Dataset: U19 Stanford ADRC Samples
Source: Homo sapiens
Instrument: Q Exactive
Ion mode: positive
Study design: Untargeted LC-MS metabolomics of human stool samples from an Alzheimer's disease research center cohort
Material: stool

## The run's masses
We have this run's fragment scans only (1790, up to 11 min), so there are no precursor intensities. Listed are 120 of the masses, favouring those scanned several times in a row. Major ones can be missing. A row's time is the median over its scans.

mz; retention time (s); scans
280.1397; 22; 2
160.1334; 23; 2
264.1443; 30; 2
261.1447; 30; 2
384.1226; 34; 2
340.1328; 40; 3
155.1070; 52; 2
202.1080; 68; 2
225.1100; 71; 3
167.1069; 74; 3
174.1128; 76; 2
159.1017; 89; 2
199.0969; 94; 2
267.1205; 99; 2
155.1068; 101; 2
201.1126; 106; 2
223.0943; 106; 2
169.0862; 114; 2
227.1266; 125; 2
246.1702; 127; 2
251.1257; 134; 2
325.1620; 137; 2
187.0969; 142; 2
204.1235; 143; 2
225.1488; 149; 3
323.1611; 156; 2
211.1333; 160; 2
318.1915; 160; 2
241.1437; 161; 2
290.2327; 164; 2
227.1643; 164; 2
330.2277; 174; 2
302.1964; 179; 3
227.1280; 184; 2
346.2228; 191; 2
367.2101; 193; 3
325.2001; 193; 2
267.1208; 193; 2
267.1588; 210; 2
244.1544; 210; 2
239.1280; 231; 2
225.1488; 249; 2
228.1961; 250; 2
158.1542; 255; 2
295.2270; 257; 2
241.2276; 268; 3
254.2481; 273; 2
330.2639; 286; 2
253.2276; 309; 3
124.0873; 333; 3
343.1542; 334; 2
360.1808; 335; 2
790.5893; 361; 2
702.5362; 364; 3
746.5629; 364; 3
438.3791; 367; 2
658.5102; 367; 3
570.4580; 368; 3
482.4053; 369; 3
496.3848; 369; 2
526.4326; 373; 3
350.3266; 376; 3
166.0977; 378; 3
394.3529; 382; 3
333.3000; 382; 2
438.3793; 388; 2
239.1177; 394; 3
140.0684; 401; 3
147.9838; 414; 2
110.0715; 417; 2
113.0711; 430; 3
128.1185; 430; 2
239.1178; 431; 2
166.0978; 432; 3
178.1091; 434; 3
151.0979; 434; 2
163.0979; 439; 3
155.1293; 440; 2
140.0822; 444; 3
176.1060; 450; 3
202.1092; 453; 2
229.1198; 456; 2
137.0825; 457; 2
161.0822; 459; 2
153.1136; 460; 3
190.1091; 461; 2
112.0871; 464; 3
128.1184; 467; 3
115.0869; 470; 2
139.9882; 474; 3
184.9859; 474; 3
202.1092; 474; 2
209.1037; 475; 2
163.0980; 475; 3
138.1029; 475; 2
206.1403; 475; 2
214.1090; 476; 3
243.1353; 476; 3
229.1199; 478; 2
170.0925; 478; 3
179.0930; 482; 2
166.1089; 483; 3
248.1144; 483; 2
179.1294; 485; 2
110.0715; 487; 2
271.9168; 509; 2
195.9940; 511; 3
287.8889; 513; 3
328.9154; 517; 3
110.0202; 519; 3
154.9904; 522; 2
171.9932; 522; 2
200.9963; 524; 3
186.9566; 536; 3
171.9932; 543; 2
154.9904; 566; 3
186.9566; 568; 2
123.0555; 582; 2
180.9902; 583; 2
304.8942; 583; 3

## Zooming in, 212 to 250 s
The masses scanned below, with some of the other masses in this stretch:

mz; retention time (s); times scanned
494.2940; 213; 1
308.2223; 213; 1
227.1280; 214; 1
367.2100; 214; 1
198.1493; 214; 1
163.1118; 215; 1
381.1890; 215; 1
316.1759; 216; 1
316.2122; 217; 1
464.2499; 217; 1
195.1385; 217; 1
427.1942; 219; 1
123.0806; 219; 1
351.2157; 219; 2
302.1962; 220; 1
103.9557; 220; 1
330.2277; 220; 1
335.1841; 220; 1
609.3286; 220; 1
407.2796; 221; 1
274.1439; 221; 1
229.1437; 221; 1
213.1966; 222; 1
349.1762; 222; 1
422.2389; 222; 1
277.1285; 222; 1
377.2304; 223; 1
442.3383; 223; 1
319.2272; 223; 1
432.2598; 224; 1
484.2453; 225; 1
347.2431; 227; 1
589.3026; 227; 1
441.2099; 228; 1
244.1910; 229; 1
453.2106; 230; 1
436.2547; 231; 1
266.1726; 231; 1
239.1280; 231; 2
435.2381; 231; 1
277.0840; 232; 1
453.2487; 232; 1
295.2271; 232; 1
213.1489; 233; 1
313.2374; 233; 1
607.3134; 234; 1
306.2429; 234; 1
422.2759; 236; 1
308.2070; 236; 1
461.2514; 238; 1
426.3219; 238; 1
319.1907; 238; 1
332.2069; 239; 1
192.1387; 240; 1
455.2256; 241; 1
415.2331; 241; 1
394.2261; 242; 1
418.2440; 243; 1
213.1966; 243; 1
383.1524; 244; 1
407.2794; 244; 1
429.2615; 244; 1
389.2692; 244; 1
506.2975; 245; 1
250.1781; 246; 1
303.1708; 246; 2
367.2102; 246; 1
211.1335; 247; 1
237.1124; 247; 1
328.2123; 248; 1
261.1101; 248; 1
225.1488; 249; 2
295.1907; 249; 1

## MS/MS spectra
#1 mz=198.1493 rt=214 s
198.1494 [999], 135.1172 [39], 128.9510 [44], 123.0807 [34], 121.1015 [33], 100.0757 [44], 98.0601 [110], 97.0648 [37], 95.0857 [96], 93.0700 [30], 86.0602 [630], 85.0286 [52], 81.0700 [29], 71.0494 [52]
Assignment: The ion is C11H20NO2+.

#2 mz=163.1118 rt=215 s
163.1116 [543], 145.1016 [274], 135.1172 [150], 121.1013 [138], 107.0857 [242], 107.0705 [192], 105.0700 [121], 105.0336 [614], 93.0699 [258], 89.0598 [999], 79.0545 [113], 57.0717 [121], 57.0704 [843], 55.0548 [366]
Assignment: Mass differences fit H2O to 145.1016, CO to 135.1172, C2H2O to 121.1013. The ion is C11H15O+.

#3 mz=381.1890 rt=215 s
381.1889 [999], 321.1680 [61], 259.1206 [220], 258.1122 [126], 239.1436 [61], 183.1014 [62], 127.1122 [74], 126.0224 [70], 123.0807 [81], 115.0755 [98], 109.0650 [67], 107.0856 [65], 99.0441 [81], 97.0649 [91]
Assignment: Mass differences fit C2H4O2 to 321.1680. Best ion formula, uncertain: C18H30NaO7+. Another ion of the same compound would help confirm this.

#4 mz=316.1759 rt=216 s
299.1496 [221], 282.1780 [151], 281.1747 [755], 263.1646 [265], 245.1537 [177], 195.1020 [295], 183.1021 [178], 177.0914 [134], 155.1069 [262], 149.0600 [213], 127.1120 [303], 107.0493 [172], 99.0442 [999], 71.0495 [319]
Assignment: C15H26NO6+; most likely C15H22O6 as [M+NH4]+. No structure assigned.

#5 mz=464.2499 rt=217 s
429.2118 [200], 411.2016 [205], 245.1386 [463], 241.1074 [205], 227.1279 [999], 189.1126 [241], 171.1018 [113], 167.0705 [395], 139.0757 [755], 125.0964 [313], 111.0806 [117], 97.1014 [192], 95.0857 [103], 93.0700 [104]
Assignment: Mass differences fit H2O + NH3 to 429.2118. Best ion formula, uncertain: C21H38NO10+.

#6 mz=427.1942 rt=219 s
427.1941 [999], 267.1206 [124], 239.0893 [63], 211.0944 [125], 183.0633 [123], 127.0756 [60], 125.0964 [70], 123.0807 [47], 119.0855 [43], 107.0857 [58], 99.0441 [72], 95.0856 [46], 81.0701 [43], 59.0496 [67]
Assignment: C19H32NaO9+; most likely C19H32O9 as [M+Na]+. No structure assigned.

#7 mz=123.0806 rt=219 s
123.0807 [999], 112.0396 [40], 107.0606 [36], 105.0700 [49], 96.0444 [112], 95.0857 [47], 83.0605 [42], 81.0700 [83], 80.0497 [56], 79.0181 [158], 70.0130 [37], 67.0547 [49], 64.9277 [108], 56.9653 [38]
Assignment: Mass differences fit H2O to 105.0700, CO to 95.0857, C2H2O to 81.0700. C8H11O+; most likely C8H10O as [M+H]+. No structure assigned.

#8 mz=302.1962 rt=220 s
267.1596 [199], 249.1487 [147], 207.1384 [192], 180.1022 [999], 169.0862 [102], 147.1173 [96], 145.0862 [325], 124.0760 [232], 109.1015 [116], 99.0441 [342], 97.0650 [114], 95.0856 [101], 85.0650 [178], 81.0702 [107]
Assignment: Mass differences fit H2O + NH3 to 267.1596. The ion is C15H28NO5+.

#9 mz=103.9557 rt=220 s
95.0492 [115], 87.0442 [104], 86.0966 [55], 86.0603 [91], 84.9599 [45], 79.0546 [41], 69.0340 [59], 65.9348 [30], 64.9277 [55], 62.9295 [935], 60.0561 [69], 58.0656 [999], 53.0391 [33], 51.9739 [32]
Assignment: No annotation.

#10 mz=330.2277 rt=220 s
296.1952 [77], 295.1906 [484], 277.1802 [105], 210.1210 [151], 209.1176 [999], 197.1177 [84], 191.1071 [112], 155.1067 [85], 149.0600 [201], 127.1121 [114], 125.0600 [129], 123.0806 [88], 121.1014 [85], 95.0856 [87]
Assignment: Mass differences fit H2O + NH3 to 295.1906. C17H32NO5+; most likely C17H28O5 as [M+NH4]+. No structure assigned. Much of the strong signal is not assigned to this ion.

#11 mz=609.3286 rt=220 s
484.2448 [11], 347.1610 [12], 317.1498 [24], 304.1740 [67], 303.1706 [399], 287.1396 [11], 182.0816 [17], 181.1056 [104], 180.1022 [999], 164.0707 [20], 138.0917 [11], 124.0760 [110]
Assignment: Best ion formula, uncertain: C33H45N4O7+. Class: Tetrapyrroles and derivatives.

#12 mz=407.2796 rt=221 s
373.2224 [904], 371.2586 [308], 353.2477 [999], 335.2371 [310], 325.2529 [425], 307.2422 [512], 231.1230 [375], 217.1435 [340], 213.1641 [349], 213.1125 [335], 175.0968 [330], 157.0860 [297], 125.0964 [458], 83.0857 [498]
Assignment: Mass differences fit 2 H2O to 371.2586, 3 H2O to 353.2477. By mass alone: 157.0860 C8H13O3+, 125.0964 C8H13O+, 83.0857 C6H11+.

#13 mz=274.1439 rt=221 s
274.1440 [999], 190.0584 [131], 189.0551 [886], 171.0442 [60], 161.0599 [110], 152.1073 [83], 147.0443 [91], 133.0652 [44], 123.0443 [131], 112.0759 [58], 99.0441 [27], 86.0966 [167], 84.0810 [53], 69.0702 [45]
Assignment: Tentatively O=C(C=CC=Cc1ccc(O)c(O)c1)N1CCCCC1 (C16H19NO3, [M+H]+).
Structure candidates for C16H19NO3 [M+H]+, most likely first:
  O=C(C=CC=Cc1ccc(O)c(O)c1)N1CCCCC1, p=0.65
  not listed, p=0.35

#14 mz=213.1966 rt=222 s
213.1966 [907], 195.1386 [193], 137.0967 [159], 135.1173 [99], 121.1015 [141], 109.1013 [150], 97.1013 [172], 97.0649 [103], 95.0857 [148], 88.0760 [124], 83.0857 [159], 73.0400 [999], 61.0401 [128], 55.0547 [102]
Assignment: C12H25N2O+; most likely C12H24N2O as [M+H]+. No structure assigned.

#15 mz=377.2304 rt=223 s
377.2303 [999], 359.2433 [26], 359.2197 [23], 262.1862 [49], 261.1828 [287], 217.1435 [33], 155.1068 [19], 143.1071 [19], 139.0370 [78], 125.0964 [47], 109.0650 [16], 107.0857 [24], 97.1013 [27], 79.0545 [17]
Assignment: C20H34NaO5+; most likely C20H34O5 as [M+Na]+. No structure assigned.

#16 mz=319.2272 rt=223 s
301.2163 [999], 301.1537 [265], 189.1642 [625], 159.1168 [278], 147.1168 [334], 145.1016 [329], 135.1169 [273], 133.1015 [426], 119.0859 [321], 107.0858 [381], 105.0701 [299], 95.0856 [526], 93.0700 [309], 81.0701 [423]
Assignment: The ion is C20H31O3+.

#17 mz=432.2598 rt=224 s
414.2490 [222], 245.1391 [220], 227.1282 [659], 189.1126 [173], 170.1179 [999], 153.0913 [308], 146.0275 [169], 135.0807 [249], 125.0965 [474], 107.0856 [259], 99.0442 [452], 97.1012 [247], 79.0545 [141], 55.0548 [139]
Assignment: The ion is C21H38NO8+.

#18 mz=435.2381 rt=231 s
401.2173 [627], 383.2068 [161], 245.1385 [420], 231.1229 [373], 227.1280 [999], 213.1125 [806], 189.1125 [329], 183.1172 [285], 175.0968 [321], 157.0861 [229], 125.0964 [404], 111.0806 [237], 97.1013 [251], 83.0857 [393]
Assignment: C24H35O7+; most likely C24H34O7 as [M+H]+. No structure assigned. This scan alone may not settle the call.
Structure candidates, most likely first:
  CCC(C)C(=O)OC1CC(C(=O)O)C=C2C=CC(C)C(CCC(O)CC(O)CC(=O)O)C21 as [M+H-H2O]+, p=0.10
  CCC(C)C(=O)OC1CC(C(=O)O)C=C2C=CC(C)C(CCC3CC(O)CC(=O)O3)C21 as [M+H]+ (in silico), p=0.06
  not listed, p=0.84

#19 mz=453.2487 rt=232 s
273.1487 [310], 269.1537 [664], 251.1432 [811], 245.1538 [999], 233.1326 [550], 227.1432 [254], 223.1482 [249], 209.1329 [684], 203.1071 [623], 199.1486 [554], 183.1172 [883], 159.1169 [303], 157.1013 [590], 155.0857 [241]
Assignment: C24H37O8+; most likely C24H36O8 as [M+H]+. No structure assigned.
Structure candidates for C24H36O8 [M+H]+, most likely first:
  CCC(C)C(=O)OC1CC(C(=O)O)C=C2C=CC(C)C(CCC(O)CC(O)CC(=O)O)C21, p=0.44
  CCC(C)C(=O)OC1(O)C2C(=CC(C)C1(O)O)C=CC(C)C2CCC1CC(O)CC(=O)O1, p=0.04
  not listed, p=0.52

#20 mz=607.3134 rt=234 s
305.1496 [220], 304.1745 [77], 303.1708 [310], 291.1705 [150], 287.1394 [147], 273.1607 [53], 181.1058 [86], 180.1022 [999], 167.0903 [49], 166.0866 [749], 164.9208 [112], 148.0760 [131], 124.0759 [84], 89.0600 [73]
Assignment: The ion is C33H43N4O7+. Class: Tetrapyrroles and derivatives.

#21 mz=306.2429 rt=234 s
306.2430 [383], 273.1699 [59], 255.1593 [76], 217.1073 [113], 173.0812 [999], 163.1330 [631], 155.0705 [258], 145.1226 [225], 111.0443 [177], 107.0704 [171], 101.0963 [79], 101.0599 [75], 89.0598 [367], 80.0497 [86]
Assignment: Best ion formula, uncertain: C19H32NO2+. Much of the strong signal is not assigned to this ion.

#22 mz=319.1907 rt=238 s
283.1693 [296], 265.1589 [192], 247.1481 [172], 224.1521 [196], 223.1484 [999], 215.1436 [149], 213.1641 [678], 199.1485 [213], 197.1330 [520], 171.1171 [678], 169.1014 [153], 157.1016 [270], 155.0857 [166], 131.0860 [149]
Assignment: C19H27O4+; most likely C19H26O4 as [M+H]+. No structure assigned.

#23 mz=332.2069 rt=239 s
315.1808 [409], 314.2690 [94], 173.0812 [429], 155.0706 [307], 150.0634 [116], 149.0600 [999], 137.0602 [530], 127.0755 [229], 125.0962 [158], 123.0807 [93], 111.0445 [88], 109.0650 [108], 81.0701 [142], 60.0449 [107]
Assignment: The ion is C16H30NO6+.

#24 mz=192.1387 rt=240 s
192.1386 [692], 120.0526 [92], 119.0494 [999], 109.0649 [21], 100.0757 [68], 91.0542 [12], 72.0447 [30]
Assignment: [M+H]+ of DEET (C12H17NO); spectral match. c1(C(=O)N(CC)CC)cccc(C)c1. Compound class: Benzenoids / Benzene and substituted derivatives.

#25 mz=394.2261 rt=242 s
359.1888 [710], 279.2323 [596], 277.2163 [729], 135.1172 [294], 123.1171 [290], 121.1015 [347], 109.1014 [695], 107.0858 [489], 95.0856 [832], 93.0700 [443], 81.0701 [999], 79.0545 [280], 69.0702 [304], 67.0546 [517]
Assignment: Mass differences fit H2O + NH3 to 359.1888. C18H36NO6S+; most likely C18H32O6S as [M+NH4]+. No structure assigned. Class: Fatty Acyls.

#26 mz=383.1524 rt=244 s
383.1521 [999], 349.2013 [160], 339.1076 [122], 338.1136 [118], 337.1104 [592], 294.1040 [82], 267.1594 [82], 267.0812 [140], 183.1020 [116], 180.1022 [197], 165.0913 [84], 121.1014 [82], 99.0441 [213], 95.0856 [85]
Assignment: C22H24ClN2O2+; most likely C22H23ClN2O2 as [M+H]+. No structure assigned. Class: Benzazepines.
Structure candidates for C22H23ClN2O2 [M+H]+, most likely first:
  CCOC(=O)N1CC=C(C2c3ccc(Cl)cc3CCc3cccnc32)CC1, p=0.18
  not listed, p=0.82

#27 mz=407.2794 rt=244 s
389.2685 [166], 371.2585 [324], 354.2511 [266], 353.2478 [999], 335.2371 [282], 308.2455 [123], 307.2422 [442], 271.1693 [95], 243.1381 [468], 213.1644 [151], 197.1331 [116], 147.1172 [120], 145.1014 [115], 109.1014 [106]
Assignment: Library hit: 3-alpha-7-beta-12-keto; C24H38O5; [M+H]+; C(CC(C)C1CCC2C3C(O)CC4CC(O)CCC4(C)C3CC(=O)C12C)C(=O)O.

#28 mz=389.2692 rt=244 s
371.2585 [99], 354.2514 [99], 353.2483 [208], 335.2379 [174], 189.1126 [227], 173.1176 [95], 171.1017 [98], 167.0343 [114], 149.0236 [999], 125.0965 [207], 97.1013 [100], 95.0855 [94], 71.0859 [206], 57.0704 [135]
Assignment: Elutes with scan 27, and the two masses fit one molecule, C24H38O5, as [M+H]+ there and [M+H-H2O]+ here. The ion is then C24H37O4+.

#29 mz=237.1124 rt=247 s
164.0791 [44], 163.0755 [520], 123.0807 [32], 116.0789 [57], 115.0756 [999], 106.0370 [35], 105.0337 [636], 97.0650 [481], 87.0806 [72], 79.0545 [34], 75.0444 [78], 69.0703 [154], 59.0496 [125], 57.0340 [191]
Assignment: C13H17O4+; most likely C13H16O4 as [M+H]+. No structure assigned. Class: Benzene and substituted derivatives.

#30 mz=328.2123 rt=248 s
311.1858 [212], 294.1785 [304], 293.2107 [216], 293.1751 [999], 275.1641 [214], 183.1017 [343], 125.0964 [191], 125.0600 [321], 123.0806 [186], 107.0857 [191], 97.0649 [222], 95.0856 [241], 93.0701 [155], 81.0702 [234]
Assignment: Best ion formula, uncertain: C17H30NO5+.

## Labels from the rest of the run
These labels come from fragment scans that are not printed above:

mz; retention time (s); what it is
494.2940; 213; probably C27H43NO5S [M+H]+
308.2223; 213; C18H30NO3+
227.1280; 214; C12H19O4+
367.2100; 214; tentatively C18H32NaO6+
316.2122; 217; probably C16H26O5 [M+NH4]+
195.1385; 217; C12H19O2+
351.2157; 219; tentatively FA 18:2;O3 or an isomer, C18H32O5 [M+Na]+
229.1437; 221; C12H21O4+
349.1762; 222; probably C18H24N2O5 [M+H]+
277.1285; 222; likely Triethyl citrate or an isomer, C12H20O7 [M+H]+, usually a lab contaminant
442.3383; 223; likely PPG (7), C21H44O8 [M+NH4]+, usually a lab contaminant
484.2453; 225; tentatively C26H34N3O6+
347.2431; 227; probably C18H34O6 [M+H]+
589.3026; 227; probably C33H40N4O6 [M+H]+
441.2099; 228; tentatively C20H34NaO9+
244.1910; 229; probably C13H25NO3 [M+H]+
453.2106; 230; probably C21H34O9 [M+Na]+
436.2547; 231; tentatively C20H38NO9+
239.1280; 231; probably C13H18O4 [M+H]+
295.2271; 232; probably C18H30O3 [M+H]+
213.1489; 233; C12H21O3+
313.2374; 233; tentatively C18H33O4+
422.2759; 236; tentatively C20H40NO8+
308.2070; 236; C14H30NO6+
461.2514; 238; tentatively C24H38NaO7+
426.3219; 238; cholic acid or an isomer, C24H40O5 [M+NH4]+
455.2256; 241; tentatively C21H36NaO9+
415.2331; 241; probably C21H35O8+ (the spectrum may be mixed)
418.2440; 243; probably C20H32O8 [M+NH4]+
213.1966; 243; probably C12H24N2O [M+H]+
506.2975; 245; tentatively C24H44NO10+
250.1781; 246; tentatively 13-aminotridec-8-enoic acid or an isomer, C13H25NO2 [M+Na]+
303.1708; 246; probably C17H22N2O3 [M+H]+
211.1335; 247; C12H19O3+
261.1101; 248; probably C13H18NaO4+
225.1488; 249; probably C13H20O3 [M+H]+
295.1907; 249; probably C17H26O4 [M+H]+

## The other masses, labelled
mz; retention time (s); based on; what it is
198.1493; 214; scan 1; C11H20NO2+
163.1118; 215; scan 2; C11H15O+
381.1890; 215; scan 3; tentatively C18H30NaO7+
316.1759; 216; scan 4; probably C15H22O6 [M+NH4]+
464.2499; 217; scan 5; tentatively C21H38NO10+
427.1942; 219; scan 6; probably C19H32O9 [M+Na]+
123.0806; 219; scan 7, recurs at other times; probably C8H10O [M+H]+ (perhaps background, or a peak's tail)
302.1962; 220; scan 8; C15H28NO5+
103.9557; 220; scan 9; not assigned
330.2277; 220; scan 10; probably C17H28O5 [M+NH4]+ (the spectrum may be mixed)
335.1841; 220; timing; probably [M+Na]+ of the molecule that gives 330.2277 (C17H28O5)
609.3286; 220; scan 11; tentatively C33H45N4O7+
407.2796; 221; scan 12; not assigned
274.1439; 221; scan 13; tentatively O=C(C=CC=Cc1ccc(O)c(O)c1)N1CCCCC1, C16H19NO3 [M+H]+
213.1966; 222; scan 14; probably C12H24N2O [M+H]+
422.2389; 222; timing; probably [M+NH4]+ of the molecule that gives 427.1942 (C19H32O9)
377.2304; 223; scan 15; probably C20H34O5 [M+Na]+
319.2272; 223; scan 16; C20H31O3+
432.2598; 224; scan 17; C21H38NO8+
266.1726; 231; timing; probably [M+Na]+ of the molecule that gives 244.1910 (C13H25NO3)
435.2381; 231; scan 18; probably C24H34O7 [M+H]+
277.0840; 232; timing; probably [M+K]+ of the molecule that gives 239.1280 (C13H18O4)
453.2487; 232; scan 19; probably C24H36O8 [M+H]+
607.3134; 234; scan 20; C33H43N4O7+
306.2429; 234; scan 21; tentatively C19H32NO2+ (the spectrum may be mixed)
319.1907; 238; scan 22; probably C19H26O4 [M+H]+
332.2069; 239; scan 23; C16H30NO6+
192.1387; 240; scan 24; putatively DEET, C12H17NO [M+H]+
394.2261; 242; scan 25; probably C18H32O6S [M+NH4]+
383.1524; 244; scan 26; probably C22H23ClN2O2 [M+H]+
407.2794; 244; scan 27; putatively 3-alpha-7-beta-12-keto, C24H38O5 [M+H]+
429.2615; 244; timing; probably [M+Na]+ of the molecule that gives 407.2794 (putatively 3-alpha-7-beta-12-keto)
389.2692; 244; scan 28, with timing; probably [M+H-H2O]+ of the molecule that gives 407.2794 (putatively 3-alpha-7-beta-12-keto)
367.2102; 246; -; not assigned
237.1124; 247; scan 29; probably C13H16O4 [M+H]+
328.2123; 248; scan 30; tentatively C17H30NO5+

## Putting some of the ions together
- At 219 s, 2 masses probably come from one molecule, C19H32O9: 427.1942 [M+Na]+ and 422.2389 [M+NH4]+.
- At 220 s, 2 masses probably come from one molecule, C17H28O5: 330.2277 [M+NH4]+ and 335.1841 [M+Na]+.
- At 229 s, 2 masses probably come from one molecule, C13H25NO3: 244.1910 [M+H]+ and 266.1726 [M+Na]+.
- At 231 s, 2 masses probably come from one molecule, C13H18O4: 239.1280 [M+H]+ and 277.0840 [M+K]+.
- At 244 s, 3 masses probably come from one molecule, putatively 3-alpha-7-beta-12-keto (C24H38O5): 407.2794 [M+H]+, 429.2615 [M+Na]+ and 389.2692 [M+H-H2O]+.